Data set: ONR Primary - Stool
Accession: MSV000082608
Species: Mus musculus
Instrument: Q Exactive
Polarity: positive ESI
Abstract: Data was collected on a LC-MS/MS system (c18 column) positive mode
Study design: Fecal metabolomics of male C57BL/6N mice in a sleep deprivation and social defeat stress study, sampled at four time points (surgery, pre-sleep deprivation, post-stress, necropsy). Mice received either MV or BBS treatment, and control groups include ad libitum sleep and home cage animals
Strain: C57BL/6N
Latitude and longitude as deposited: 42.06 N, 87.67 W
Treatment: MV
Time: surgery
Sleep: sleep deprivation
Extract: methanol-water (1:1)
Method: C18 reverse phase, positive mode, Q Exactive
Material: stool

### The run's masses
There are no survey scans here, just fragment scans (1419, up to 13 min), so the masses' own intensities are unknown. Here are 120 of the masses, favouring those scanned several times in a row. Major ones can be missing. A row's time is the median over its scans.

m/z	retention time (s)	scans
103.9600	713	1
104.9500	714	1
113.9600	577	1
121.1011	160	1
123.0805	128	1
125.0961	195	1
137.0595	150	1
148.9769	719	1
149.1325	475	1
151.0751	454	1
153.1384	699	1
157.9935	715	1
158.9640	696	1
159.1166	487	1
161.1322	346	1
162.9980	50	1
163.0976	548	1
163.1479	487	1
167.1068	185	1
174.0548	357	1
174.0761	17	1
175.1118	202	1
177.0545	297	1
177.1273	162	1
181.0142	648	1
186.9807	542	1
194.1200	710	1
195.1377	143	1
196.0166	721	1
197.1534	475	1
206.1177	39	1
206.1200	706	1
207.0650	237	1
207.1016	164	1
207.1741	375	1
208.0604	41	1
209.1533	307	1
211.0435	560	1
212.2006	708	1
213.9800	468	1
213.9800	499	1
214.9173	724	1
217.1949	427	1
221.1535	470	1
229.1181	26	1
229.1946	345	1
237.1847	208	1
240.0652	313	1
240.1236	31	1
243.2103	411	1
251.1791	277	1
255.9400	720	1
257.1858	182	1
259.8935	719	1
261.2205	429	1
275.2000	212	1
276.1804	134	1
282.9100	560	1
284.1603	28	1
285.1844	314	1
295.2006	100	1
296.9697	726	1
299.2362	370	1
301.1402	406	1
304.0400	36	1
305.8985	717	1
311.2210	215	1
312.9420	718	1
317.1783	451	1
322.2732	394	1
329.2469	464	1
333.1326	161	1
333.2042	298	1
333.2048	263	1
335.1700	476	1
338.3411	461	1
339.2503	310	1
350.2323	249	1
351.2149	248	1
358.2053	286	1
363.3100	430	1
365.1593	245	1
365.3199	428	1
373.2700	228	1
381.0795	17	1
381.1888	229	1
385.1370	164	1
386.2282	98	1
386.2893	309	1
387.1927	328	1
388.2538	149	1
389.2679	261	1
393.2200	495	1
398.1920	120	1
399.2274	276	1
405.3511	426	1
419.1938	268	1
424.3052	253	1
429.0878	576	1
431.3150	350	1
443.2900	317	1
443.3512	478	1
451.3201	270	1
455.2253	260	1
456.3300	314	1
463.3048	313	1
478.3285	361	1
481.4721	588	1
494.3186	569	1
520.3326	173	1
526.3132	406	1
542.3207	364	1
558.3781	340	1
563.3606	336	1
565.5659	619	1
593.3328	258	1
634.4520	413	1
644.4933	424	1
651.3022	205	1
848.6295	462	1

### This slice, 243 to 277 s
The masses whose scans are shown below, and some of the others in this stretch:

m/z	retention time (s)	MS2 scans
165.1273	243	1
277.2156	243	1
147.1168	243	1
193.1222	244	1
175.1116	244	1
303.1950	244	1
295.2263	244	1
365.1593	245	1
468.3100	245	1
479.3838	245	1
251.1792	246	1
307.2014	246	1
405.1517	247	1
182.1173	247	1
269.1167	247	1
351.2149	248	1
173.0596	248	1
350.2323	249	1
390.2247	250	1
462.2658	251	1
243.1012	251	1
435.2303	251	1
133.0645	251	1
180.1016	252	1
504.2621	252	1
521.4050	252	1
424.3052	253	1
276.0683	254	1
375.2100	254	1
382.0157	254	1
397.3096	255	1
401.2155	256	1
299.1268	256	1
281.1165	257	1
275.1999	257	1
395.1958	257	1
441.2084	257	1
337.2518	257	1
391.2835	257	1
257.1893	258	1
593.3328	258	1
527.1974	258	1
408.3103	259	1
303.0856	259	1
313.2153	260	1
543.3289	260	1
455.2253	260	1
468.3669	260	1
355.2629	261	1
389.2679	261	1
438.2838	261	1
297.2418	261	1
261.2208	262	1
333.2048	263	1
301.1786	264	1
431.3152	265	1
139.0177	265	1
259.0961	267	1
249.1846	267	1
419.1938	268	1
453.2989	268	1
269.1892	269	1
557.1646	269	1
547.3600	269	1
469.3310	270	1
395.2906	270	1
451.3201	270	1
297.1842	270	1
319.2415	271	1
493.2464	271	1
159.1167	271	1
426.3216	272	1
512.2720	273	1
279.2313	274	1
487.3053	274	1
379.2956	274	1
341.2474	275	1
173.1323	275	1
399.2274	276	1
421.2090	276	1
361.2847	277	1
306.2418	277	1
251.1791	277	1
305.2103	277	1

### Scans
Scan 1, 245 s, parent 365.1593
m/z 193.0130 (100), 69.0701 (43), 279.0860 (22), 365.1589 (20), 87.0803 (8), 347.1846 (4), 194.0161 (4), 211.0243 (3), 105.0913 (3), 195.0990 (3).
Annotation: Ion formula probably C19H25O7+.
Peaks: 69.0701 C5H9+ | 87.0803 C5H11O+ | 193.0130 C9H5O5+ | 279.0860 C14H15O6+ loss of C5H10O | 365.1589 C19H25O7+ (precursor)

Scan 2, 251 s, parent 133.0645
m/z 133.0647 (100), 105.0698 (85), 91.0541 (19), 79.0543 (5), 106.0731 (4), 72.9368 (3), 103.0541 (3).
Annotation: The ion is C9H9O+.
Peaks: 79.0543 C6H7+ loss of C3H2O | 91.0541 C7H7+ loss of C2H2O | 105.0698 C8H9+ loss of CO | 133.0647 C9H9O+ (precursor)

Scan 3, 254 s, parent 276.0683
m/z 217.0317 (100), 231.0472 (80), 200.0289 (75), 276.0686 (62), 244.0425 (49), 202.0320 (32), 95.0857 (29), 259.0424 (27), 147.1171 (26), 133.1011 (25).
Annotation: The ion is C14H14NO3S+.
Peaks: 200.0289 C12H8OS+• | 202.0320 C11H8NOS+ loss of C3H6O2 | 217.0317 C12H9O2S+ loss of C2H5NO | 231.0472 C13H11O2S+ loss of CH3NO | 244.0425 C13H10NO2S+ loss of CH4O | 259.0424 C14H11O3S+ loss of NH3 | 276.0686 C14H14NO3S+ (precursor)

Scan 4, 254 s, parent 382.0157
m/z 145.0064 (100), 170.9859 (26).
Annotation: C14H12N3O6S2+; most likely C14H11N3O6S2 as [M+H]+. No structure assigned.
Chance of each structure for C14H11N3O6S2 [M+H]+: 5'-Carboxy meloxicam, CN1C(C(=O)Nc2ncc(C(=O)O)s2)=C(O)c2ccccc2S1(=O)=O (62%) | none of these (38%)
Peaks: 145.0064 C4H5N2O2S+ | 170.9859 C5H3N2O3S+

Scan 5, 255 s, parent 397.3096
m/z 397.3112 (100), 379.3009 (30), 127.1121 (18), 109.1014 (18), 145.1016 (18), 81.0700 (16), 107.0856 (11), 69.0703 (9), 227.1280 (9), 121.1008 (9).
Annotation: The ion is C27H41O2+.
Peaks: 69.0703 C5H9+ | 81.0700 C6H9+ | 107.0856 C8H11+ | 109.1014 C8H13+ | 121.1008 C9H13+ | 127.1121 C8H15O+ | 145.1016 C11H13+ | 379.3009 C27H39O+ loss of H2O | 397.3112 C27H41O2+ (precursor)

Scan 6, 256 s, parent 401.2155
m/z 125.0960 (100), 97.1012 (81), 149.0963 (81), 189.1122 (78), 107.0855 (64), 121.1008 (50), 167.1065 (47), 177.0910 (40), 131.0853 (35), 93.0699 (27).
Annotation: C20H33O8+; most likely C20H32O8 as [M+H]+. No structure assigned.
Peaks: 93.0699 C7H9+ | 97.1012 C7H13+ | 107.0855 C8H11+ | 121.1008 C9H13+ | 125.0960 C8H13O+ | 131.0853 C10H11+ | 149.0963 C10H13O+ | 167.1065 C10H15O2+ | 177.0910 C11H13O2+ | 189.1122 C9H17O4+

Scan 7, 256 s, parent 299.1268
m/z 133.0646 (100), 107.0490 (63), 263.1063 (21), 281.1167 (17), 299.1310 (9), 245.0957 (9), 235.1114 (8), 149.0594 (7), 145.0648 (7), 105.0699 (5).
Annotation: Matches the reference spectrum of Enterolactone. Formula C18H18O4, ion [M+H]+, structure O=C1OCC(Cc2cccc(O)c2)C1Cc1cccc(O)c1.
Peaks: 105.0699 C8H9+ | 107.0490 C7H7O+ | 133.0646 C9H9O+ | 145.0648 C10H9O+ | 149.0594 C9H9O2+ | 235.1114 C17H15O+ loss of CH2O2 + H2O | 245.0957 C18H13O+ loss of 3 H2O | 263.1063 C18H15O2+ loss of 2 H2O | 281.1167 C18H17O3+ loss of H2O | 299.1310 C18H19O4+ (precursor)

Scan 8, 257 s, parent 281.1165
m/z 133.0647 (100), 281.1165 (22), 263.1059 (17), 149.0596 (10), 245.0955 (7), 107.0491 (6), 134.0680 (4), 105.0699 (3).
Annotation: Elutes with scan 7, and the two masses fit one molecule, C18H18O4, as [M+H]+ there and [M+H-H2O]+ here. The ion is then C18H17O3+.
Peaks: 107.0491 C7H7O+ | 133.0647 C9H9O+ | 149.0596 C9H9O2+ | 245.0955 C18H13O+ loss of 2 H2O | 263.1059 C18H15O2+ loss of H2O | 281.1165 C18H17O3+ (precursor)

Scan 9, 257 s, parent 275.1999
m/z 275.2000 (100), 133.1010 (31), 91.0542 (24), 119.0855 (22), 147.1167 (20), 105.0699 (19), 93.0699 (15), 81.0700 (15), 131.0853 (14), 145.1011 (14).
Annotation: The ion is C18H27O2+. Class: Fatty Acyls.
Peaks: 81.0700 C6H9+ | 91.0542 C7H7+ | 93.0699 C7H9+ | 105.0699 C8H9+ | 119.0855 C9H11+ | 131.0853 C10H11+ | 133.1010 C10H13+ | 145.1011 C11H13+ | 147.1167 C11H15+ | 275.2000 C18H27O2+ (precursor)

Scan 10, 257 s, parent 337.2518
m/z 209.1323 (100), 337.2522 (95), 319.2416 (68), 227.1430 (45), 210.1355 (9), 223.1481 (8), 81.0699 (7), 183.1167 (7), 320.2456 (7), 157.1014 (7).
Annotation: Ion formula probably C24H33O+. Possibly formed in the source.
Peaks: 81.0699 C6H9+ | 157.1014 C12H13+ | 183.1167 C14H15+ | 209.1323 C16H17+ | 223.1481 C17H19+ | 227.1430 C16H19O+ | 319.2416 C24H31+ loss of H2O | 337.2522 C24H33O+ (precursor)

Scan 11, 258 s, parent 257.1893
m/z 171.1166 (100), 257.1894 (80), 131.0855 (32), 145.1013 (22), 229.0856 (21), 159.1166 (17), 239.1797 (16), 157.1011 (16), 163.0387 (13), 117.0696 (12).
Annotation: The ion is C18H25O+.
Peaks: 117.0696 C9H9+ | 131.0855 C10H11+ | 145.1013 C11H13+ | 157.1011 C12H13+ | 159.1166 C12H15+ loss of C6H10O | 171.1166 C13H15+ loss of C5H10O | 239.1797 C18H23+ loss of H2O | 257.1894 C18H25O+ (precursor)

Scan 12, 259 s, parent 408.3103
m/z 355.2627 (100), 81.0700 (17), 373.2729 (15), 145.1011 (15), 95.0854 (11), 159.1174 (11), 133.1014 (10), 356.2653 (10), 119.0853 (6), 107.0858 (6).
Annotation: Tentatively 7alpha-hydroxy-3-oxo-5beta-cholan-24-oate, CC(CCC(=O)O)C1CCC2C3C(O)CC4CC(=O)CCC4(C)C3CCC12C or a related isomer (C24H38O4, [M+NH4]+). Class: Steroids and steroid derivatives.
Peaks: 81.0700 C6H9+ | 95.0854 C7H11+ | 107.0858 C8H11+ | 119.0853 C9H11+ | 133.1014 C10H13+ | 145.1011 C11H13+ | 159.1174 C12H15+ | 355.2627 C24H35O2+ loss of 2 H2O + NH3 | 373.2729 C24H37O3+ loss of H2O + NH3

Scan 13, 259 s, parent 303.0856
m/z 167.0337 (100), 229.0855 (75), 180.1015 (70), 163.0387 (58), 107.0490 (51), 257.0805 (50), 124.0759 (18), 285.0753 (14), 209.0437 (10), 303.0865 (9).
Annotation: The ion is C16H15O6+.
Peaks: 107.0490 C7H7O+ | 163.0387 C9H7O3+ | 167.0337 C8H7O4+ | 209.0437 C10H9O5+ loss of C6H6O | 229.0855 C14H13O3+ loss of C2H2O3 | 257.0805 C15H13O4+ loss of CH2O2 | 285.0753 C16H13O5+ loss of H2O | 303.0865 C16H15O6+ (precursor)

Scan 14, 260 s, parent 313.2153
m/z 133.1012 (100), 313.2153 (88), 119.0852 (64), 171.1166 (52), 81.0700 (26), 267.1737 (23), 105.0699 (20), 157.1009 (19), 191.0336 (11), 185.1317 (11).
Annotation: The ion is C21H29O2+.
Peaks: 81.0700 C6H9+ | 105.0699 C8H9+ | 119.0852 C9H11+ | 133.1012 C10H13+ | 157.1009 C12H13+ | 171.1166 C13H15+ | 185.1317 C14H17+ | 267.1737 C19H23O+ loss of C2H6O | 313.2153 C21H29O2+ (precursor)

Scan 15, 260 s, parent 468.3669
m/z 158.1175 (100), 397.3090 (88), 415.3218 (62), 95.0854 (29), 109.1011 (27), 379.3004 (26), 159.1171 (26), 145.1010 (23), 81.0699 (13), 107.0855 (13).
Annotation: The ion is C27H50NO5+. Class: Steroids and steroid derivatives.
Peaks: 81.0699 C6H9+ | 95.0854 C7H11+ | 107.0855 C8H11+ | 109.1011 C8H13+ | 145.1010 C11H13+ | 158.1175 C8H16NO2+ | 159.1171 C12H15+ | 379.3004 C27H39O+ | 397.3090 C27H41O2+ | 415.3218 C27H43O3+ loss of 2 H2O + NH3

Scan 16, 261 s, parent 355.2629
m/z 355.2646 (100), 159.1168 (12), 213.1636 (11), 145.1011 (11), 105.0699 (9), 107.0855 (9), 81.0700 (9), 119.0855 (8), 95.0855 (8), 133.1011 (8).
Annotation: Appears at about the same time as scan 12, and the two masses fit one molecule, C24H38O4, as [M+NH4]+ there and [M+H-2H2O]+ here. So this ion is probably C24H35O2+.
Peaks: 81.0700 C6H9+ | 95.0855 C7H11+ | 105.0699 C8H9+ | 107.0855 C8H11+ | 119.0855 C9H11+ | 133.1011 C10H13+ | 145.1011 C11H13+ | 159.1168 C12H15+ | 213.1636 C16H21+ | 355.2646 C24H35O2+ (precursor)

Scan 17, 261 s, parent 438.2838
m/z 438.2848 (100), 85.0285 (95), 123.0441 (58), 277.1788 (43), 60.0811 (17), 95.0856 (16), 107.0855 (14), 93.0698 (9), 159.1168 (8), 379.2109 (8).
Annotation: Lipid: CAR 17:4;O2 (C24H39NO6, [M+H]+).
Peaks: 60.0811 C3H10N+ | 85.0285 C4H5O2+ | 93.0698 C7H9+ | 95.0856 C7H11+ | 107.0855 C8H11+ | 123.0441 C7H7O2+ | 159.1168 C12H15+ | 277.1788 C17H25O3+ | 379.2109 C21H31O6+ loss of C3H9N | 438.2848 C24H40NO6+ (precursor)

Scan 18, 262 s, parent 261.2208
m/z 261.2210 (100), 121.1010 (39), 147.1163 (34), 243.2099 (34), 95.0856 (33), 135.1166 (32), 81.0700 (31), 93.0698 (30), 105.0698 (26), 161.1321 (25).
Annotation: The ion is C18H29O+.
Peaks: 81.0700 C6H9+ | 93.0698 C7H9+ | 95.0856 C7H11+ | 105.0698 C8H9+ | 121.1010 C9H13+ | 135.1166 C10H15+ | 147.1163 C11H15+ | 161.1321 C12H17+ | 243.2099 C18H27+ loss of H2O | 261.2210 C18H29O+ (precursor)

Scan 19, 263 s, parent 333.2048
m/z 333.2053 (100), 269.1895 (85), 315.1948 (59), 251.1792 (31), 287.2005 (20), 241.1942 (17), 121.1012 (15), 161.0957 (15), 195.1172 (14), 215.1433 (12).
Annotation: C20H29O4+; most likely C20H28O4 as [M+H]+. No structure assigned.
Peaks: 121.1012 C9H13+ | 161.0957 C11H13O+ | 215.1433 C15H19O+ | 241.1942 C18H25+ loss of C2H4O4 | 251.1792 C19H23+ | 269.1895 C19H25O+ loss of CH2O2 + H2O | 287.2005 C19H27O2+ loss of CH2O2 | 315.1948 C20H27O3+ loss of H2O | 333.2053 C20H29O4+ (precursor)

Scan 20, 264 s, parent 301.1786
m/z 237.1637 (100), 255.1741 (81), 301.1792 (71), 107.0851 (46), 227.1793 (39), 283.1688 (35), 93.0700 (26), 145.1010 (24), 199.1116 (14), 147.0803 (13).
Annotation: Ion formula probably C19H25O3+.
Peaks: 93.0700 C7H9+ | 107.0851 C8H11+ | 145.1010 C11H13+ | 147.0803 C10H11O+ | 199.1116 C14H15O+ | 227.1793 C17H23+ loss of C2H2O3 | 237.1637 C18H21+ loss of CH2O2 + H2O | 255.1741 C18H23O+ loss of CH2O2 | 283.1688 C19H23O2+ loss of H2O | 301.1792 C19H25O3+ (precursor)

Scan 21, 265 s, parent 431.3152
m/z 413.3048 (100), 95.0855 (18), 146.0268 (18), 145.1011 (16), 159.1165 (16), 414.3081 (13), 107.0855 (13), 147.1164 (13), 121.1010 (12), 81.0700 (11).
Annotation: The ion is C27H43O4+. Class: Steroids and steroid derivatives.
Peaks: 81.0700 C6H9+ | 95.0855 C7H11+ | 107.0855 C8H11+ | 121.1010 C9H13+ | 145.1011 C11H13+ | 147.1164 C11H15+ | 159.1165 C12H15+ | 413.3048 C27H41O3+ loss of H2O

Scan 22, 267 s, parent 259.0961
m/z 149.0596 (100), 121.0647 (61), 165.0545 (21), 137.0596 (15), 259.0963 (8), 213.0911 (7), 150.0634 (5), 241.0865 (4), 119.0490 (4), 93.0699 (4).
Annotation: O-Desmethylangolensin, CC(C(=O)c1ccc(O)cc1O)c1ccc(O)cc1; C15H14O4, [M+H]+. No standard was run.
Chance of each structure for C15H14O4 [M+H]+: O-Desmethylangolensin, CC(C(=O)c1ccc(O)cc1O)c1ccc(O)cc1 (97%) | none of these (3%)
Peaks: 121.0647 C8H9O+ | 137.0596 C8H9O2+ | 149.0596 C9H9O2+ | 165.0545 C9H9O3+ loss of C6H6O | 213.0911 C14H13O2+ loss of CH2O2 | 241.0865 C15H13O3+ loss of H2O | 259.0963 C15H15O4+ (precursor)

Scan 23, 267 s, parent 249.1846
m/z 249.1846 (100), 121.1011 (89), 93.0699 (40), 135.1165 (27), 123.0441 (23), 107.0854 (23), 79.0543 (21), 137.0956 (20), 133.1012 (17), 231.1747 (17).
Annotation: The ion is C16H25O2+.
Peaks: 79.0543 C6H7+ | 93.0699 C7H9+ | 107.0854 C8H11+ | 121.1011 C9H13+ | 123.0441 C7H7O2+ | 133.1012 C10H13+ | 135.1165 C10H15+ | 137.0956 C9H13O+ | 231.1747 C16H23O+ loss of H2O | 249.1846 C16H25O2+ (precursor)

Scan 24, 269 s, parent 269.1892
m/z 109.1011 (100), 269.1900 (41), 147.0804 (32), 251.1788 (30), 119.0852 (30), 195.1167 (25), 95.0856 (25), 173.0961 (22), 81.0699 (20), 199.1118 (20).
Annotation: The ion is C19H25O+.
Peaks: 81.0699 C6H9+ | 95.0856 C7H11+ | 109.1011 C8H13+ | 119.0852 C9H11+ | 147.0804 C10H11O+ | 173.0961 C12H13O+ loss of C7H12 | 195.1167 C15H15+ loss of C4H10O | 199.1118 C14H15O+ loss of C5H10 | 251.1788 C19H23+ loss of H2O | 269.1900 C19H25O+ (precursor)

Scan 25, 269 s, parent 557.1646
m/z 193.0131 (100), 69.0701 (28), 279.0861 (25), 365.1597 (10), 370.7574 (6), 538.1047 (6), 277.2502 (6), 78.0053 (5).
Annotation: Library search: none. Ranked ion formulas (unconfirmed): C28H29O12+, score 0.81. If right, neutral C28H28O12, [M+H]+. Assuming C28H29O12+: fragments: 279.0861 C14H15O6+, 193.0131 C9H5O5+, 69.0701 C5H9+.

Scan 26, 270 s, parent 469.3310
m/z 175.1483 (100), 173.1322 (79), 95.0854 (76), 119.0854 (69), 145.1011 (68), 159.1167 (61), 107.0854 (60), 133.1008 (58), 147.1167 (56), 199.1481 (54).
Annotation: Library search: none. Formula: undetermined. Small ions: 173.1322 C13H17+, 159.1167 C12H15+, 147.1167 C11H15+, 145.1011 C11H13+, 133.1008 C10H13+, 119.0854 C9H11+, 107.0854 C8H11+, 95.0854 C7H11+.

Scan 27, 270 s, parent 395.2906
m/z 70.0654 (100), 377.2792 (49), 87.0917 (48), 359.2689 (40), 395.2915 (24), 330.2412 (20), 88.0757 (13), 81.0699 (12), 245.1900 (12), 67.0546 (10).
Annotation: C22H39N2O4+; most likely C22H38N2O4 as [M+H]+. No structure assigned.
Peaks: 67.0546 C5H7+ | 70.0654 C4H8N+ | 81.0699 C6H9+ | 87.0917 C4H11N2+ | 88.0757 C4H10NO+ | 245.1900 C17H25O+ | 330.2412 C21H32NO2+ | 359.2689 C22H35N2O2+ loss of 2 H2O | 377.2792 C22H37N2O3+ loss of H2O | 395.2915 C22H39N2O4+ (precursor)

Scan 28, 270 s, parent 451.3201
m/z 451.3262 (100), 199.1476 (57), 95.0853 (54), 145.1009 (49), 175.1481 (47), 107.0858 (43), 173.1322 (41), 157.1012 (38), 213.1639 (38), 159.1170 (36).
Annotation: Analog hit: enoxolone | CC1(C(=O)O)CCC2(C)CCC3(C)C(=CC(=O)C4C5(C)CCC(O)C(C)(C)C5CCC43C)C2C1 | [M+H-H2O]+ | delta -2.0157 | -H2. Ion formula C30H43O3+. Treat the relationship as a lead only.
Peaks: 95.0853 C7H11+ | 107.0858 C8H11+ | 145.1009 C11H13+ | 157.1012 C12H13+ | 159.1170 C12H15+ | 173.1322 C13H17+ | 175.1481 C13H19+ | 199.1476 C15H19+

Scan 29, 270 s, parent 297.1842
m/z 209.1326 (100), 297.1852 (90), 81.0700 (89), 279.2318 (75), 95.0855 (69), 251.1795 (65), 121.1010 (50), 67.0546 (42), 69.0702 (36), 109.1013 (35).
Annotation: The ion is C20H25O2+.
Peaks: 67.0546 C5H7+ | 69.0702 C5H9+ | 81.0700 C6H9+ | 95.0855 C7H11+ | 109.1013 C8H13+ | 121.1010 C9H13+ | 209.1326 C16H17+ loss of C4H8O2 | 251.1795 C19H23+ loss of CH2O2 | 297.1852 C20H25O2+ (precursor)

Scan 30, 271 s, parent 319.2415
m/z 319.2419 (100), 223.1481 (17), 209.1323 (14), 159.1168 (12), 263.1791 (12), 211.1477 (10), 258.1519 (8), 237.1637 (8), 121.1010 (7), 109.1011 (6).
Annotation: Ion formula probably C24H31+.
Peaks: 109.1011 C8H13+ | 121.1010 C9H13+ | 159.1168 C12H15+ | 209.1323 C16H17+ | 211.1477 C16H19+ | 223.1481 C17H19+ loss of C7H12 | 237.1637 C18H21+ loss of C6H10 | 263.1791 C20H23+ loss of C4H8 | 319.2419 C24H31+ (precursor)

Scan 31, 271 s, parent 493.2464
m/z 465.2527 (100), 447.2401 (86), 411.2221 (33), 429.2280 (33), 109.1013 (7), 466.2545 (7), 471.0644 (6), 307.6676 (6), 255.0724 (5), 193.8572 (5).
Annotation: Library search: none. Ranked ion formulas (unconfirmed): C24H37N4O5S+, score 0.18. Losses from the precursor: CO to 465.2527, CH2O2 to 447.2401. Small ions: 109.1013 C8H13+.

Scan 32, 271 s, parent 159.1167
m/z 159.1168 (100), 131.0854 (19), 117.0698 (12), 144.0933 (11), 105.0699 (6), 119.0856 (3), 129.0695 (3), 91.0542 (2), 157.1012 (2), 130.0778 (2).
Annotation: The ion is C12H15+.
Peaks: 91.0542 C7H7+ loss of C5H8 | 105.0699 C8H9+ loss of C4H6 | 117.0698 C9H9+ loss of C3H6 | 119.0856 C9H11+ loss of C3H4 | 129.0695 C10H9+ loss of C2H6 | 131.0854 C10H11+ loss of C2H4 | 144.0933 C11H12+• | 159.1168 C12H15+ (precursor)

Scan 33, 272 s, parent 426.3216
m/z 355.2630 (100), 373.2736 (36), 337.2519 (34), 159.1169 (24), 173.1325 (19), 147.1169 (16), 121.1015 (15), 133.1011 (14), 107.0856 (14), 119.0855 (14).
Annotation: Likely Muricholic acid, CC(CCC(=O)O)C1CCC2C3C(O)C(O)C4CC(O)CCC4(C)C3CCC12C (C24H40O5, [M+NH4]+).
Chance of each structure for C24H40O5 [M+NH4]+: Muricholic acid, CC(CCC(=O)O)C1CCC2C3C(O)C(O)C4CC(O)CCC4(C)C3CCC12C (72%) | CC(CCC(=O)O)C1CCC2C3C(O)CC4CC(O)CCC4(C)C3C(O)CC12C (5%) | none of these (23%)
Peaks: 107.0856 C8H11+ | 119.0855 C9H11+ | 121.1015 C9H13+ | 133.1011 C10H13+ | 147.1169 C11H15+ | 159.1169 C12H15+ | 173.1325 C13H17+ | 337.2519 C24H33O+ | 355.2630 C24H35O2+ | 373.2736 C24H37O3+ loss of 2 H2O + NH3

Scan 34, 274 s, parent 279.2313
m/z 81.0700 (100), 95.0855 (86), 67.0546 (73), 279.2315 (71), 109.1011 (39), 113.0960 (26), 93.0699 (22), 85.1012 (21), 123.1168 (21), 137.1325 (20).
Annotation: The ion is C18H31O2+. Class: Fatty Acyls.
Peaks: 67.0546 C5H7+ | 81.0700 C6H9+ | 85.1012 C6H13+ | 93.0699 C7H9+ | 95.0855 C7H11+ | 109.1011 C8H13+ | 113.0960 C7H13O+ | 123.1168 C9H15+ | 137.1325 C10H17+ | 279.2315 C18H31O2+ (precursor)

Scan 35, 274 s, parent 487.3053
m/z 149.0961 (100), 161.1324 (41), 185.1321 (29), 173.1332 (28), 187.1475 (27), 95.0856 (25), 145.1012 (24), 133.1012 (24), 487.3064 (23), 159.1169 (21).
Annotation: The ion is C29H43O6+.
Peaks: 95.0856 C7H11+ | 133.1012 C10H13+ | 145.1012 C11H13+ | 149.0961 C10H13O+ | 159.1169 C12H15+ | 161.1324 C12H17+ | 173.1332 C13H17+ | 185.1321 C14H17+ | 187.1475 C14H19+ | 487.3064 C29H43O6+ (precursor)

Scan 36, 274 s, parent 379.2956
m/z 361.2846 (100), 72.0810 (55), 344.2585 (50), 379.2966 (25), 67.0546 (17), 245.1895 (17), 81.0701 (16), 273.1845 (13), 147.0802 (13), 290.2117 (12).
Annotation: C22H39N2O3+; most likely C22H38N2O3 as [M+H]+. No structure assigned.
Peaks: 67.0546 C5H7+ | 72.0810 C4H10N+ | 81.0701 C6H9+ | 147.0802 C10H11O+ | 245.1895 C17H25O+ | 290.2117 C18H28NO2+ loss of C4H11NO | 344.2585 C22H34NO2+ loss of H2O + NH3 | 361.2846 C22H37N2O2+ loss of H2O | 379.2966 C22H39N2O3+ (precursor)

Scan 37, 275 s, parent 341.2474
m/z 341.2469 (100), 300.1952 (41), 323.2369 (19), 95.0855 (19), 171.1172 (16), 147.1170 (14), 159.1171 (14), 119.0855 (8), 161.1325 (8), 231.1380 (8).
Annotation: C23H33O2+; most likely C23H36O4 as [M+H-2H2O]+. No structure assigned.
Chance of each structure for C23H36O4 [M+H-2H2O]+: CC(CC(=O)O)C1CCC2C3C=CC4CC(O)CCC4(C)C3CC(O)C12C (8%) | CC(CC(=O)O)C1C=CC2C3C(O)CC4CC(O)CCC4(C)C3CCC12C (in silico) (3%) | none of these (89%)
Peaks: 95.0855 C7H11+ | 119.0855 C9H11+ | 147.1170 C11H15+ | 159.1171 C12H15+ | 161.1325 C12H17+ | 171.1172 C13H15+ | 231.1380 C15H19O2+ | 323.2369 C23H31O+ loss of H2O | 341.2469 C23H33O2+ (precursor)

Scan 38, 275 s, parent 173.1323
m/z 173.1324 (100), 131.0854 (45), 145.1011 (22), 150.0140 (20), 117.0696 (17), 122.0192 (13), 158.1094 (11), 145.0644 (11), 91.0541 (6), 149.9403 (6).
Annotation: The ion is C13H17+.
Peaks: 91.0541 C7H7+ loss of C6H10 | 117.0696 C9H9+ loss of C4H8 | 131.0854 C10H11+ loss of C3H6 | 145.1011 C11H13+ loss of C2H4 | 158.1094 C12H14+• | 173.1324 C13H17+ (precursor)

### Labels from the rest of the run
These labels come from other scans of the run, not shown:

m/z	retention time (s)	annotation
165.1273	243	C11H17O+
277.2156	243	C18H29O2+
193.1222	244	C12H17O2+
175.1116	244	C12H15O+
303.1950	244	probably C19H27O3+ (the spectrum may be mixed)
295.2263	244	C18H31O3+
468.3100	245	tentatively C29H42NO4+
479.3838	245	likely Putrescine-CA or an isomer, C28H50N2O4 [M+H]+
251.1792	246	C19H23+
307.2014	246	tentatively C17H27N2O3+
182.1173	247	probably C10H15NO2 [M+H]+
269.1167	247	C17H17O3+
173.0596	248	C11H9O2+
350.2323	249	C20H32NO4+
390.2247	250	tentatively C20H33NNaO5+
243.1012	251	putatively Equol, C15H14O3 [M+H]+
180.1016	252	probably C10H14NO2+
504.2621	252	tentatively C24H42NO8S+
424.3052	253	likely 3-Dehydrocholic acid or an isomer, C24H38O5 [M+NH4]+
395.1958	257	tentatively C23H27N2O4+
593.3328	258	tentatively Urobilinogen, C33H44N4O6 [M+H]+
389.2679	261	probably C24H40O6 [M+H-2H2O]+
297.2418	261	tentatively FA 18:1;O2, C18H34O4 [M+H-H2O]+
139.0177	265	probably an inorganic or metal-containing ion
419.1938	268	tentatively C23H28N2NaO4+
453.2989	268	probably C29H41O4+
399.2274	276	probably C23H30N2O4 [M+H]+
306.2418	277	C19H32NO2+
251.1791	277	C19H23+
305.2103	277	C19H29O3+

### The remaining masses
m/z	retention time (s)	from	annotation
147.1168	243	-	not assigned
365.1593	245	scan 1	tentatively C19H25O7+
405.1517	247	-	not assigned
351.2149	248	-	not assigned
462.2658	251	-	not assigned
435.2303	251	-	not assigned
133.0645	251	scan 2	C9H9O+
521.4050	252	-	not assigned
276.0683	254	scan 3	C14H14NO3S+
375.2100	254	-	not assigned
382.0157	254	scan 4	probably C14H11N3O6S2 [M+H]+
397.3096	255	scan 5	C27H41O2+
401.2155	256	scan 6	probably C20H32O8 [M+H]+
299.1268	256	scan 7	putatively Enterolactone, C18H18O4 [M+H]+
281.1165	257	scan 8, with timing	probably [M+H-H2O]+ of the molecule that gives 299.1268 (putatively Enterolactone)
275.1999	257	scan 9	C18H27O2+
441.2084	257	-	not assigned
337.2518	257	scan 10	tentatively C24H33O+
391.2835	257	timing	probably [M+H]+ of the molecule that gives 408.3103 (tentatively 7alpha-hydroxy-3-oxo-5beta-cholan-24-oate or an isomer)
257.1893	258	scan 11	C18H25O+
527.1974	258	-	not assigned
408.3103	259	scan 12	tentatively 7alpha-hydroxy-3-oxo-5beta-cholan-24-oate or an isomer, C24H38O4 [M+NH4]+
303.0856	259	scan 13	C16H15O6+
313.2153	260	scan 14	C21H29O2+
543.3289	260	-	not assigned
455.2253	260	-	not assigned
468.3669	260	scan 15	C27H50NO5+
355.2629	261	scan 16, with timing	probably [M+H-2H2O]+ of the molecule that gives 408.3103 (tentatively 7alpha-hydroxy-3-oxo-5beta-cholan-24-oate or an isomer)
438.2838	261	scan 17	CAR 17:4;O2, C24H39NO6 [M+H]+
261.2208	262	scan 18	C18H29O+
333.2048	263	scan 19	probably C20H28O4 [M+H]+
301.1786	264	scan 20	tentatively C19H25O3+
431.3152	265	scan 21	C27H43O4+
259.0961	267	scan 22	O-Desmethylangolensin, C15H14O4 [M+H]+
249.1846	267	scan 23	C16H25O2+
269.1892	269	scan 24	C19H25O+
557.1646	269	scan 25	not assigned
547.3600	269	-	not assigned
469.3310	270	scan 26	not assigned
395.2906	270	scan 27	probably C22H38N2O4 [M+H]+
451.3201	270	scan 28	C30H43O3+
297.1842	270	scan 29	C20H25O2+
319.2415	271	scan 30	tentatively C24H31+
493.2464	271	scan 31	not assigned
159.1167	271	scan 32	C12H15+
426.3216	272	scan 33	likely Muricholic acid, C24H40O5 [M+NH4]+
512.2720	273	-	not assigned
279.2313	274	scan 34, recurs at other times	C18H31O2+ (perhaps background, or a peak's tail)
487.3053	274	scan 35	C29H43O6+
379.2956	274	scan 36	probably C22H38N2O3 [M+H]+
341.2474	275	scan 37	probably C23H36O4 [M+H-2H2O]+
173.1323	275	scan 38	C13H17+
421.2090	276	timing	probably [M+Na]+ of the molecule that gives 399.2274 (C23H30N2O4)
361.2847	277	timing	probably [M+H-H2O]+ of the molecule that gives 379.2956 (C22H38N2O3)

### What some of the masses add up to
- At 256 s, 2 masses probably come from one molecule, putatively Enterolactone (C18H18O4): 299.1268 [M+H]+ and 281.1165 [M+H-H2O]+.
- At 259 s, 3 masses probably come from one molecule, tentatively 7alpha-hydroxy-3-oxo-5beta-cholan-24-oate or an isomer (C24H38O4): 408.3103 [M+NH4]+, 391.2835 [M+H]+ and 355.2629 [M+H-2H2O]+.
- At 274 s, 2 masses probably come from one molecule, C22H38N2O3: 379.2956 [M+H]+ and 361.2847 [M+H-H2O]+.
- At 276 s, 2 masses probably come from one molecule, C23H30N2O4: 399.2274 [M+H]+ and 421.2090 [M+Na]+.